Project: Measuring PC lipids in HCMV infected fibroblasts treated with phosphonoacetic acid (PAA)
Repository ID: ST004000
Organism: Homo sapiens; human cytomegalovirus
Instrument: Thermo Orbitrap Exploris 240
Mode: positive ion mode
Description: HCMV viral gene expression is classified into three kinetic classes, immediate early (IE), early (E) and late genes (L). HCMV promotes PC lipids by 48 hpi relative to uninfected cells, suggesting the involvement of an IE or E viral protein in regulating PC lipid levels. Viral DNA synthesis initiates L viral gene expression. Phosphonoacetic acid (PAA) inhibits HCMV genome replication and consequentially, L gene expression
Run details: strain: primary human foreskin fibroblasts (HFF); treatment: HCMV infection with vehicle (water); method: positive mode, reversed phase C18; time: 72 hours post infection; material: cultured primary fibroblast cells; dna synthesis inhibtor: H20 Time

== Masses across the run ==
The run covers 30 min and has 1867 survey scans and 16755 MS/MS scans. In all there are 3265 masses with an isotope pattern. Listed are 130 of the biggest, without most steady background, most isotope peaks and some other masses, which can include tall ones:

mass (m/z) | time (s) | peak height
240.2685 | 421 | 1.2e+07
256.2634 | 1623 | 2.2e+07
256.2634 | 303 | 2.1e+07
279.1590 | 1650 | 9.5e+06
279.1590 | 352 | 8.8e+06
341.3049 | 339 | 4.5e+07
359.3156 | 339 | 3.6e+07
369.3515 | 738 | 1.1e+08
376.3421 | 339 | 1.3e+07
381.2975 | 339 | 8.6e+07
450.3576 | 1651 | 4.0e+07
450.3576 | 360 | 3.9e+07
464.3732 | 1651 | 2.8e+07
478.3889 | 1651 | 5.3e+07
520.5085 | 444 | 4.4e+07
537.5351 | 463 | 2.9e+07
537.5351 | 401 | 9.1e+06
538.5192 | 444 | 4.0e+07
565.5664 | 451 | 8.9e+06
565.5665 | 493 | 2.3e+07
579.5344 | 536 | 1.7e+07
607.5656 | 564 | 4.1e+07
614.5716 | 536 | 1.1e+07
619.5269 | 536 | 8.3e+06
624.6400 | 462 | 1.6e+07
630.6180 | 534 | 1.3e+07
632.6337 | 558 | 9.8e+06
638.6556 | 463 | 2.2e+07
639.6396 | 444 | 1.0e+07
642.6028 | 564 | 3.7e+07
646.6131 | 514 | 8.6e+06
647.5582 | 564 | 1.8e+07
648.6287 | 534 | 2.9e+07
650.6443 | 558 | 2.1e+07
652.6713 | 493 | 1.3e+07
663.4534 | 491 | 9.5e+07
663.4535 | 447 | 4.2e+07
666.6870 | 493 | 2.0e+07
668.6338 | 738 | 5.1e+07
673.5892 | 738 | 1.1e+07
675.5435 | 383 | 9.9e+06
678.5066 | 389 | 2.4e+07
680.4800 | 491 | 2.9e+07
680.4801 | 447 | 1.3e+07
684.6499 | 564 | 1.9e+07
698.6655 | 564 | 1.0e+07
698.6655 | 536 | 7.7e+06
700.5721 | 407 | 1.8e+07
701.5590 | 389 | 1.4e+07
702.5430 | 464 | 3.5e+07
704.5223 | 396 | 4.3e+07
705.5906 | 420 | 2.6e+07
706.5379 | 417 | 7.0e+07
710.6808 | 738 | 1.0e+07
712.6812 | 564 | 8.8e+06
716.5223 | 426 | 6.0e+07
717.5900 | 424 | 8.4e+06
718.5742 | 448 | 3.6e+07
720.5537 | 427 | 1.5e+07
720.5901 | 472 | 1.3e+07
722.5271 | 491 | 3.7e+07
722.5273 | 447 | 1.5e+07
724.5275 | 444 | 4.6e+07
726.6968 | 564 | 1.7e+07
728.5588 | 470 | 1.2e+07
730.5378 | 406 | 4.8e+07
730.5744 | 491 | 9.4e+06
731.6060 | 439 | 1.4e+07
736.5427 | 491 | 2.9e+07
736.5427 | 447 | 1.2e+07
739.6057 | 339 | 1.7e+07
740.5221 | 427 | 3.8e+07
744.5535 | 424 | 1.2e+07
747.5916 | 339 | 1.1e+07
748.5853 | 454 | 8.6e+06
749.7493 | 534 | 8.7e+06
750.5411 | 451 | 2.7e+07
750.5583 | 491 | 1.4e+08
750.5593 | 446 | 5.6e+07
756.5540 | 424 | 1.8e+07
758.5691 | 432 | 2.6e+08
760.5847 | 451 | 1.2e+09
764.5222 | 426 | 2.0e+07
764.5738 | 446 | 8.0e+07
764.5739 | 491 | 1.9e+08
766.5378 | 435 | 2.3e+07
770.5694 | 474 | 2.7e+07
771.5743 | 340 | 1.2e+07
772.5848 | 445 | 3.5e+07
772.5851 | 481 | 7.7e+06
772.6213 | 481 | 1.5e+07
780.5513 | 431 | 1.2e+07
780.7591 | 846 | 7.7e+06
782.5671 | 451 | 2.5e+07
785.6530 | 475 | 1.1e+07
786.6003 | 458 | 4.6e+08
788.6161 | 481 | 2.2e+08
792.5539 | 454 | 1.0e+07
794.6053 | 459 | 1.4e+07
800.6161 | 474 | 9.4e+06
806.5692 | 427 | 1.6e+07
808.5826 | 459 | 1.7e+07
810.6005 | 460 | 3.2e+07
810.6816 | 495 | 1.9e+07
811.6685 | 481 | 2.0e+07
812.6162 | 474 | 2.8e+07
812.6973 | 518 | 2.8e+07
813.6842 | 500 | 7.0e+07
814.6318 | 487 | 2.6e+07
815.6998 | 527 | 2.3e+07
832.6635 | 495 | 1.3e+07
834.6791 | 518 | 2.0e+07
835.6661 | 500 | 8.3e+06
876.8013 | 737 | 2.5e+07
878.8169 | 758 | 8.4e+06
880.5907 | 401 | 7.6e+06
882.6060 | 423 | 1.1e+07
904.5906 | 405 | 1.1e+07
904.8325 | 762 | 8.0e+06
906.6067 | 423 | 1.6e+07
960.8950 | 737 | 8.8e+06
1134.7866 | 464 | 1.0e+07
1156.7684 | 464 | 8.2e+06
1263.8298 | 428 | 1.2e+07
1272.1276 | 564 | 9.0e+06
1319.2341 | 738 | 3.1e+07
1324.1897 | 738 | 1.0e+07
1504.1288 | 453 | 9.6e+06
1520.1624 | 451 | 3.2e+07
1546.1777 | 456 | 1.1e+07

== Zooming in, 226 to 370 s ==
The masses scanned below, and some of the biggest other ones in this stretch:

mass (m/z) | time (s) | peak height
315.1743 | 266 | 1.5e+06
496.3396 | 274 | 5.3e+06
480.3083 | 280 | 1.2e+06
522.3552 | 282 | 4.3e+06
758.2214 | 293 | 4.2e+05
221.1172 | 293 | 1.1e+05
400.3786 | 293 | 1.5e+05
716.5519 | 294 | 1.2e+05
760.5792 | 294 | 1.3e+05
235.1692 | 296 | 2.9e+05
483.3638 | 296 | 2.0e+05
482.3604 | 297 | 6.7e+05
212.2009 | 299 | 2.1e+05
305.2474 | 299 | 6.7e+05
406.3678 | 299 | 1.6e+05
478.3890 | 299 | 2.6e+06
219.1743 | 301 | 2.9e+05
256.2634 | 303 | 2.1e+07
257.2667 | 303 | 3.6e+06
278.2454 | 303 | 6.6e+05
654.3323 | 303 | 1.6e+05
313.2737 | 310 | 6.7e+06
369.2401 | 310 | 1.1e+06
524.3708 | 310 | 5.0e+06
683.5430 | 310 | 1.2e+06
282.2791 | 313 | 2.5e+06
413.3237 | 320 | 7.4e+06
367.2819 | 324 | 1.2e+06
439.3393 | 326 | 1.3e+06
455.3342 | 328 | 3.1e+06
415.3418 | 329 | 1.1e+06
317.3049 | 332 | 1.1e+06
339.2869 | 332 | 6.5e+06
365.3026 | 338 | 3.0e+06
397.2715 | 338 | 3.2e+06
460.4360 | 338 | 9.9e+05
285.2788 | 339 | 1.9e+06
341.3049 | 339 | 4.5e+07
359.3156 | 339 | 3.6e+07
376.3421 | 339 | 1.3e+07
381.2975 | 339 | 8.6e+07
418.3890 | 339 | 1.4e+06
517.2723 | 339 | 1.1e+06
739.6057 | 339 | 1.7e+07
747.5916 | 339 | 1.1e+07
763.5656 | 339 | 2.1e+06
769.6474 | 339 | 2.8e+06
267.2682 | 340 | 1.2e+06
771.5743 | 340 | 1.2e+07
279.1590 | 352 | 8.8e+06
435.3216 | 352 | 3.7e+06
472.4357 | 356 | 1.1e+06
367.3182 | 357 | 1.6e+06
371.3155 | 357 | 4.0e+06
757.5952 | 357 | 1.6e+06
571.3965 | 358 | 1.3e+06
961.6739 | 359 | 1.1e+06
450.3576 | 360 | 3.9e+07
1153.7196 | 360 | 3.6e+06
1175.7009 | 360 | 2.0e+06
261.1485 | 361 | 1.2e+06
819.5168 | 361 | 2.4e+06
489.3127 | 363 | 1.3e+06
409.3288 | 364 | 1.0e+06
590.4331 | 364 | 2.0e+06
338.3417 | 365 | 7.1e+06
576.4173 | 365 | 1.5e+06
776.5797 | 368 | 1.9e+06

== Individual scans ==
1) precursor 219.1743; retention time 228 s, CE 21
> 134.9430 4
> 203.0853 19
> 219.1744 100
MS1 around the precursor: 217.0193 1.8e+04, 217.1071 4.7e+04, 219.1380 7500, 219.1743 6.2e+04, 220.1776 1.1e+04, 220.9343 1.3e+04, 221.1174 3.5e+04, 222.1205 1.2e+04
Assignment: Tentative composition C15H23O+. This scan alone may not settle the call.

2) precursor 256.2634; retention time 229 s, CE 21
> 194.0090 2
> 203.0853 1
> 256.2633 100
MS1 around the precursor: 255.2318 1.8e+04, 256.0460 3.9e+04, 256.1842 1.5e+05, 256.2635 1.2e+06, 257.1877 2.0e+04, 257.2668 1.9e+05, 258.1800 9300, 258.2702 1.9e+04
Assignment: Composition C16H34NO+; not identified further. This scan alone may not settle the call.

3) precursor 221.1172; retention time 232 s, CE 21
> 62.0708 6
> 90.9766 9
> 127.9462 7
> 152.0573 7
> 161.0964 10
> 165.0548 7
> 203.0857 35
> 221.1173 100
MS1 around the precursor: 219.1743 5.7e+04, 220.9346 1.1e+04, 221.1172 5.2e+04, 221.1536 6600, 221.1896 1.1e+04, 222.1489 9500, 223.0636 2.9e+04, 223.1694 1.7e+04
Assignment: Tentative composition C13H17O3+. Possibly formed in the source.

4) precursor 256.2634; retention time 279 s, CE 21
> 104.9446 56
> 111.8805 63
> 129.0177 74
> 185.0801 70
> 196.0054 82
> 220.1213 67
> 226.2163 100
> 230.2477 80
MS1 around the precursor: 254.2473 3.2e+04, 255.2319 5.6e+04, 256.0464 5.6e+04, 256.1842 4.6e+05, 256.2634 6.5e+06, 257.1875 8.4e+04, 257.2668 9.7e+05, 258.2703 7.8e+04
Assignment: Composition C16H34NO+; not identified further. Possibly formed in the source. Much of the strong signal is not assigned to this ion.

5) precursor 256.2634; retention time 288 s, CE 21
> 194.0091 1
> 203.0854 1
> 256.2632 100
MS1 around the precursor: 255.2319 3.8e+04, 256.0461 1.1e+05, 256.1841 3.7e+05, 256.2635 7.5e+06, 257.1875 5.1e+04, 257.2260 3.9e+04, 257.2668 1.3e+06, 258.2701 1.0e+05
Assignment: Composition C16H34NO+; not identified further. This scan alone may not settle the call.

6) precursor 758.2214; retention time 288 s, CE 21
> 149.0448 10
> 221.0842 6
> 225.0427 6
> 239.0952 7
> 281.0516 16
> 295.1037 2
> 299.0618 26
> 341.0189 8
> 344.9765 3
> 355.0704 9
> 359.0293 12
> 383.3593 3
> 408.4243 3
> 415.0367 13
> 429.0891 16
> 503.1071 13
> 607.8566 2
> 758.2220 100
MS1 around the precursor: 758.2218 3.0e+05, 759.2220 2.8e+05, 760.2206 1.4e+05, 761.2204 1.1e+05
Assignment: Unassigned.

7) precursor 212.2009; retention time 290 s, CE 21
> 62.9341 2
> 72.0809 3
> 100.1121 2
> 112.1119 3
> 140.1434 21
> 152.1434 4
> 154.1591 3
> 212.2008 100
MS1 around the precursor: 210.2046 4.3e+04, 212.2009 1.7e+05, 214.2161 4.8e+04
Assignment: Composition C13H26NO+; not identified further. Estimated probability 0.99.
Peaks:
m/z 212.2008 C13H26NO+ precursor
m/z 154.1591 C10H20N+ (C3H6O lost)
m/z 152.1434 C10H18N+ (C3H8O lost)
m/z 140.1434 C9H18N+ (C4H8O lost)
m/z 112.1119 C7H14N+
m/z 100.1121 C6H14N+
m/z 72.0809 C4H10N+

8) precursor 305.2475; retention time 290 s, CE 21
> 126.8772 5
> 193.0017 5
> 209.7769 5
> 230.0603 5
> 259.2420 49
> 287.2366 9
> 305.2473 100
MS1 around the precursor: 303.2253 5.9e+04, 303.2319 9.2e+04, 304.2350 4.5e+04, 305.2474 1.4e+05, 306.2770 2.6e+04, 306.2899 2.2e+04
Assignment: Likely formula C20H32O2 ([M+H]+, ion C20H33O2+). Estimated probability 0.79.
Candidates for C20H32O2 [M+H]+, with the chance of each:
8-Abietenic acid, CC(C)C1CCC2=C(CCC3C(C)(C(=O)O)CCCC23C)C1 (0.19)
8(14)-Abietenic acid, CC(C)C1C=C2CCC3C(C)(C(=O)O)CCCC3(C)C2CC1 (0.05)
none of these (0.76)
Peaks:
m/z 305.2473 C20H33O2+ precursor
m/z 287.2366 C20H31O+ (H2O lost)
m/z 259.2420 C19H31+ (CH2O2 lost)

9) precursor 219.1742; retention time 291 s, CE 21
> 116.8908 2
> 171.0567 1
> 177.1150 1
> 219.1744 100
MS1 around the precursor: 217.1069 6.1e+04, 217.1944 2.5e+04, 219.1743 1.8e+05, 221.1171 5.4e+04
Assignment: Tentative composition C15H23O+. This scan alone may not settle the call.

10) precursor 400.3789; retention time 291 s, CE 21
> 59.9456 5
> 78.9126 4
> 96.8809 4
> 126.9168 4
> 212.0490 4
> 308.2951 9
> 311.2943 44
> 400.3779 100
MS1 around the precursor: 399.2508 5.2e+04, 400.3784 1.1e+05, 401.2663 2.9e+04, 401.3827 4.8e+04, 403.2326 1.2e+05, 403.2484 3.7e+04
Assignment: Tentative composition C24H50NO3+. Estimated probability 0.66.
Peaks:
m/z 400.3779 C24H50NO3+ precursor
m/z 311.2943 C20H39O2+ (C4H11NO lost)

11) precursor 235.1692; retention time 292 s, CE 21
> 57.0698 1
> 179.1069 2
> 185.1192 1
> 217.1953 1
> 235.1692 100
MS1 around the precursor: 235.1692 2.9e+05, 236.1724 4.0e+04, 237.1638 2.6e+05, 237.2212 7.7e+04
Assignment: Composition C15H23O2+; not identified further. Estimated probability 0.99.
Candidates for C15H22O2 [M+H]+, with the chance of each:
3,5-Di-tert-butylsalicylaldehyde, CC(C)(C)c1cc(C=O)c(O)c(C(C)(C)C)c1 (0.14)
3,5-Ditert-butyl-4-hydroxybenzaldehyde, CC(C)(C)c1cc(C=O)cc(C(C)(C)C)c1O (0.07)
none of these (0.79)
Peaks:
m/z 235.1692 C15H23O2+ precursor
m/z 179.1069 C11H15O2+ (C4H8 lost)
m/z 57.0698 C4H9+

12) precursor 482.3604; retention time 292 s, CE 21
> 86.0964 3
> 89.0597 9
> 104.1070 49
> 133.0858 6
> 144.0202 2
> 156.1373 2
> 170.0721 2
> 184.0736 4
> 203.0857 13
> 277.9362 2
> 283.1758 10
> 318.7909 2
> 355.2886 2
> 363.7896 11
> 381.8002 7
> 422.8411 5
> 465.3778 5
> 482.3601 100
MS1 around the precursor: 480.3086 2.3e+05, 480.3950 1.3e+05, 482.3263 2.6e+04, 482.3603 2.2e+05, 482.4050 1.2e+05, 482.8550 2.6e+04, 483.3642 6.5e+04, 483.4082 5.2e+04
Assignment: A weak lead: LPC O-16:0, C24H52NO6P, [M+H]+. This scan alone may not settle the call. Estimated probability 0.64.
Peaks:
m/z 482.3601 C24H53NO6P+ precursor
m/z 184.0736 C5H15NO4P+
m/z 104.1070 C5H14NO+
m/z 86.0964 C5H12N+

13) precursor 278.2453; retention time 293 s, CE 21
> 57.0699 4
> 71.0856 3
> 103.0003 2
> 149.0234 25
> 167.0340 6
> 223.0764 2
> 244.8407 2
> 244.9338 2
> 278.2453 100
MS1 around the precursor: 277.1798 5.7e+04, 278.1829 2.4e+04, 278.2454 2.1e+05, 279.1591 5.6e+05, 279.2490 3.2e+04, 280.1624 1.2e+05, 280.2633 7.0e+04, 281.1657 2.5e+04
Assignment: Composition C16H33NNaO+; not identified further. This ion alone may not settle the call.

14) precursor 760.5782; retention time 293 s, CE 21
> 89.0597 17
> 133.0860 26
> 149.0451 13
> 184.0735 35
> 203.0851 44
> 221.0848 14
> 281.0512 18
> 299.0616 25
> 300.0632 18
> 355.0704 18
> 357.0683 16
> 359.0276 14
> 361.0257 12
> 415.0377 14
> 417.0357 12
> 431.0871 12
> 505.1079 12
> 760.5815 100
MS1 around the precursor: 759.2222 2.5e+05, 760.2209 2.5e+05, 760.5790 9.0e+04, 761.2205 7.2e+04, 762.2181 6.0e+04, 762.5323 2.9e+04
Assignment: No confident match or formula. The spectrum may be mixed.

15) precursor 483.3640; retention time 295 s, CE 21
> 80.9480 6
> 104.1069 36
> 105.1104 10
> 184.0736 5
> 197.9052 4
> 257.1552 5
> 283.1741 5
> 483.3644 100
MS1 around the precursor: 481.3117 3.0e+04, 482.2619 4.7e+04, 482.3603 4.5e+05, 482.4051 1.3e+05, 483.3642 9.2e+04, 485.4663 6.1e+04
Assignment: A weak lead: LPC O-16:0, C24H52NO6P, [M+H]+. The selected precursor is its M+1 isotope peak. Estimated probability 0.62.

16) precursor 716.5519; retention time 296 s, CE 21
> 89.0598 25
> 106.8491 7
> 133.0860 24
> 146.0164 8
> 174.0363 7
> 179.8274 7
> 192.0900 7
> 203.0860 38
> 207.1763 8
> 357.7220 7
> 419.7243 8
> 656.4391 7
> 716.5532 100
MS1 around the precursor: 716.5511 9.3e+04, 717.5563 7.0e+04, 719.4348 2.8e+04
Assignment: Likely formula C36H74O12 ([M+NH4]+, ion C36H78NO12+). Estimated probability 0.72. Class: Organooxygen compounds. This scan alone may not settle the call.
Candidates for C36H74O12 [M+NH4]+, with the chance of each:
CCCCCCCCCCCCCCOCCOCCOCCOCCOCCOCCOCCOCCOCCOCCOCCO (0.33)
none of these (0.67)
Peaks:
m/z 716.5532 C36H78NO12+ precursor
m/z 203.0860 C16H11+
m/z 133.0860 C6H13O3+
m/z 89.0598 C4H9O2+

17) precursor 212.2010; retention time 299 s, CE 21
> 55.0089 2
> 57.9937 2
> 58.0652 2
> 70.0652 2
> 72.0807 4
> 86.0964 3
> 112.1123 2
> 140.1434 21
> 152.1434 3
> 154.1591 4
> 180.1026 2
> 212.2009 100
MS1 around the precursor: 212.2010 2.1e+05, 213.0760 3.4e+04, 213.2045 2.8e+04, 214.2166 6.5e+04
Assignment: Composition C13H26NO+; not identified further. Estimated probability 0.99.
Peaks:
m/z 212.2009 C13H26NO+ precursor
m/z 154.1591 C10H20N+ (C3H6O lost)
m/z 152.1434 C10H18N+ (C3H8O lost)
m/z 140.1434 C9H18N+ (C4H8O lost)
m/z 112.1123 C7H14N+
m/z 86.0964 C5H12N+
m/z 72.0807 C4H10N+
m/z 70.0652 C4H8N+
m/z 58.0652 C3H8N+

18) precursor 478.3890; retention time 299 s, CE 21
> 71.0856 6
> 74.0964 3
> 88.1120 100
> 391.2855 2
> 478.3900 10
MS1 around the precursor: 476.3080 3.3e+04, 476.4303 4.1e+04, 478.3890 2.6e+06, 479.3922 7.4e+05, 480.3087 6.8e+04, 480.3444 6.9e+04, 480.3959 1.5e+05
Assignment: Tentative composition C29H52NO4+. Estimated probability 0.78.
Peaks:
m/z 478.3900 C29H52NO4+ precursor
m/z 88.1120 C5H14N+
m/z 71.0856 C5H11+

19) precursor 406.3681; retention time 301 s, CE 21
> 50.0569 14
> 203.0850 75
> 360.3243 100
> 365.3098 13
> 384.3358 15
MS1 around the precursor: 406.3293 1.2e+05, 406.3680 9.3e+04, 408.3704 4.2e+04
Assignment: Tentative composition C26H48NO2+. The spectrum may be mixed.

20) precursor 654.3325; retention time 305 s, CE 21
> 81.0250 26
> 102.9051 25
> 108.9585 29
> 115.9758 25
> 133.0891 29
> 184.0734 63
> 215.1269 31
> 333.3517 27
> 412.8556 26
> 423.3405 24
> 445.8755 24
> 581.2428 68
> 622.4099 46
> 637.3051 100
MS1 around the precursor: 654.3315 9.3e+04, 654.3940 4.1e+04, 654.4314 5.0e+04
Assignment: Tentative composition C33H54NO8P2+. The call may need more than this one scan. Estimated probability 0.59.
Peaks:
m/z 637.3051 C33H51O8P2+ (NH3 lost)
m/z 581.2428 C29H43O8P2+ (C4H11N lost)
m/z 333.3517 C24H45+
m/z 215.1269 C11H19O4+
m/z 184.0734 C5H15NO4P+

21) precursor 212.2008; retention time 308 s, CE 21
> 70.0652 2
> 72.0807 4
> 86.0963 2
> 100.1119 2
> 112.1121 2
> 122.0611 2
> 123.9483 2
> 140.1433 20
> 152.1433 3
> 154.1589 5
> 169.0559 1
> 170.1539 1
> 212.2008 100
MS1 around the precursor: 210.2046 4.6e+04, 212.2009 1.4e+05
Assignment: Composition C13H26NO+; not identified further. Estimated probability 0.99.
Peaks:
m/z 212.2008 C13H26NO+ precursor
m/z 170.1539 C10H20NO+ (C3H6 lost)
m/z 154.1589 C10H20N+ (C3H6O lost)
m/z 152.1433 C10H18N+ (C3H8O lost)
m/z 140.1433 C9H18N+ (C4H8O lost)
m/z 112.1121 C7H14N+
m/z 100.1119 C6H14N+
m/z 86.0963 C5H12N+
m/z 72.0807 C4H10N+
m/z 70.0652 C4H8N+

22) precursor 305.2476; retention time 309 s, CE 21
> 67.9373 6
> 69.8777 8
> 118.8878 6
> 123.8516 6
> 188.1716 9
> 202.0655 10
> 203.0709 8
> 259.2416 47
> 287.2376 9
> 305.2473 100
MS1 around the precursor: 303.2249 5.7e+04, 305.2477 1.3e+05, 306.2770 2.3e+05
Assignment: Composition C20H33O2+; not identified further. Estimated probability 0.98.
Candidates for C20H32O2 [M+H]+, with the chance of each:
CCC1(C)CCC2(C)C(CCC3C4(C)CCCC32OC4=O)C1 (0.20)
8-Abietenic acid, CC(C)C1CCC2=C(CCC3C(C)(C(=O)O)CCCC23C)C1 (0.10)
8(14)-Abietenic acid, CC(C)C1C=C2CCC3C(C)(C(=O)O)CCCC3(C)C2CC1 (0.05)
none of these (0.65)
Peaks:
m/z 305.2473 C20H33O2+ precursor
m/z 287.2376 C20H31O+ (H2O lost)
m/z 259.2416 C19H31+ (CH2O2 lost)

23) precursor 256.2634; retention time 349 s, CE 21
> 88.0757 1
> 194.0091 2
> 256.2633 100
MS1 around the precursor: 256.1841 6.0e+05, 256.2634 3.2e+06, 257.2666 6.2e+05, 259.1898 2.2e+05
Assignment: Composition C16H34NO+; not identified further. Possibly formed in the source.

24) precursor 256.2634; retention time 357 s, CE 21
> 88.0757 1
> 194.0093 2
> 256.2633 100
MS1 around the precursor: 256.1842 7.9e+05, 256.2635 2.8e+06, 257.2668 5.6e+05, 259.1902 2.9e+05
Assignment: Composition C16H34NO+; not identified further. Possibly formed in the source.

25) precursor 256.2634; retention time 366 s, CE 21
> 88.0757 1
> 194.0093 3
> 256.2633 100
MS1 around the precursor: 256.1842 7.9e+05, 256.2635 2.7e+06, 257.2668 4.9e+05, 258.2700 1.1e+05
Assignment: Composition C16H34NO+; not identified further. This scan alone may not settle the call.

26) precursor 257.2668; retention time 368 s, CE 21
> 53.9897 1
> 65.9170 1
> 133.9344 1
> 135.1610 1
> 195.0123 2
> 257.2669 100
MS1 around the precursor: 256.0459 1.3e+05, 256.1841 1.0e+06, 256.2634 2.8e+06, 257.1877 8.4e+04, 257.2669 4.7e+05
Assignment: Tentative composition C16H34NO+. The selected precursor is its M+1 isotope peak.

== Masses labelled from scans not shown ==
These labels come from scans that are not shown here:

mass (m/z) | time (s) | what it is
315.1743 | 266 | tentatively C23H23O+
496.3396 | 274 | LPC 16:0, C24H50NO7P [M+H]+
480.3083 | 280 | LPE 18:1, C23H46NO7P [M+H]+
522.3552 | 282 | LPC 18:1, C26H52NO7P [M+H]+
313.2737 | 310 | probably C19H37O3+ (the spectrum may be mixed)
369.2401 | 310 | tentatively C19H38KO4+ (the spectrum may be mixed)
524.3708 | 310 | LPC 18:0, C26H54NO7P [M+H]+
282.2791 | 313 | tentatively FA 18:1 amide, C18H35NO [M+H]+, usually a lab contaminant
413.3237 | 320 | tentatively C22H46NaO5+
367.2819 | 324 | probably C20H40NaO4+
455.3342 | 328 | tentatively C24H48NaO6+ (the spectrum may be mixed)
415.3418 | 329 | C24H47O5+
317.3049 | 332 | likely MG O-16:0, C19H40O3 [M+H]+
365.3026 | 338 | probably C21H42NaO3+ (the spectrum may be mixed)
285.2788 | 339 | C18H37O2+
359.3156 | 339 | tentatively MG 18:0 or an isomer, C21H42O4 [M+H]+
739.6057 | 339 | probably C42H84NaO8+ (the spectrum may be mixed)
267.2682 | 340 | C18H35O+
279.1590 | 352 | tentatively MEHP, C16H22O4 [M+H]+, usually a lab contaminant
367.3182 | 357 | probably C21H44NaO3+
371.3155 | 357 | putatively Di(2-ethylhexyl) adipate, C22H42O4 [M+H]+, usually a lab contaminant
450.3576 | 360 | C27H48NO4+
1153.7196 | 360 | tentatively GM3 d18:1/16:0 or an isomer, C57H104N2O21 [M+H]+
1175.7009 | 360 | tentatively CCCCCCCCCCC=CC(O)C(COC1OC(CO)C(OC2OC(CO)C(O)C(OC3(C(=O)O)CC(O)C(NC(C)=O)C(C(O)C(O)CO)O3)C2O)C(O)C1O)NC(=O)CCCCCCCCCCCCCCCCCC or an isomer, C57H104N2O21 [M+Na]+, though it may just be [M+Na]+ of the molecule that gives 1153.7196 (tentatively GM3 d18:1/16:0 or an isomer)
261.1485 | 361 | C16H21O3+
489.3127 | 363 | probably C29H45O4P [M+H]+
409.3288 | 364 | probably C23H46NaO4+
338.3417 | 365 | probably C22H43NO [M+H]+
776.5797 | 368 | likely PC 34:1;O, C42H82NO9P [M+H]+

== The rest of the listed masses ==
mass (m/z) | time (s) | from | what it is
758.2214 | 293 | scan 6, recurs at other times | unknown (perhaps background, or a peak's tail)
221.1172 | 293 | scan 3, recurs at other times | tentatively C13H17O3+ (perhaps background, or a peak's tail)
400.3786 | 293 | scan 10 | tentatively C24H50NO3+
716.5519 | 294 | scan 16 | probably C36H74O12 [M+NH4]+
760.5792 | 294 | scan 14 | unknown
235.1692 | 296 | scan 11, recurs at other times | C15H23O2+ (perhaps background, or a peak's tail)
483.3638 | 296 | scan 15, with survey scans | probably an isotope peak of 482.3604
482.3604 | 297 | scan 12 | tentatively LPC O-16:0, C24H52NO6P [M+H]+
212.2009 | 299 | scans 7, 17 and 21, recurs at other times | C13H26NO+ (perhaps background, or a peak's tail)
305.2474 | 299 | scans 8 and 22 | probably C20H32O2 [M+H]+
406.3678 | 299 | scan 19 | tentatively C26H48NO2+ (the spectrum may be mixed)
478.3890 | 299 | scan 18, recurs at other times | tentatively C29H52NO4+ (perhaps background, or a peak's tail)
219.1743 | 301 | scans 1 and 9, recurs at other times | tentatively C15H23O+ (perhaps background, or a peak's tail)
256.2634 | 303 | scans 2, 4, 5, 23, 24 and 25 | probably C16H34NO+
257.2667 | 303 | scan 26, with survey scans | probably an isotope peak of 256.2634
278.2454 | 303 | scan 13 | probably C16H33NNaO+
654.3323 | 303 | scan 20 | tentatively C33H54NO8P2+
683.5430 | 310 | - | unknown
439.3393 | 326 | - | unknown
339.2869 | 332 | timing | probably [M+Na]+ of the molecule that gives 317.3049 (likely MG O-16:0)
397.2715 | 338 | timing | probably [M+K]+ of the molecule that gives 359.3156 (tentatively MG 18:0 or an isomer)
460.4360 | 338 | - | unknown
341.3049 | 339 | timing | probably [M+H-H2O]+ of the molecule that gives 359.3156 (tentatively MG 18:0 or an isomer)
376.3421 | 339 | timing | probably [M+NH4]+ of the molecule that gives 359.3156 (tentatively MG 18:0 or an isomer)
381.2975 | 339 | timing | probably [M+Na]+ of the molecule that gives 359.3156 (tentatively MG 18:0 or an isomer)
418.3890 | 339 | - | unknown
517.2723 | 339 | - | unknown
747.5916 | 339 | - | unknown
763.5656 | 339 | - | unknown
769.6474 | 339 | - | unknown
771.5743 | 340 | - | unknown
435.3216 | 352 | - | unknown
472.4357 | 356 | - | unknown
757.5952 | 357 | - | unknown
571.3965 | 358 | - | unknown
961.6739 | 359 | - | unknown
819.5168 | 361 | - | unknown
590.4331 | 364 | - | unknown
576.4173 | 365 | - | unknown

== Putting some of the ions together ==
- At 332 s, 2 masses probably come from one molecule, likely MG O-16:0 (C19H40O3): 317.3049 [M+H]+ and 339.2869 [M+Na]+.
- At 339 s, 5 masses probably come from one molecule, tentatively MG 18:0 or an isomer (C21H42O4): 359.3156 [M+H]+, 381.2975 [M+Na]+, 376.3421 [M+NH4]+, 397.2715 [M+K]+ and 341.3049 [M+H-H2O]+.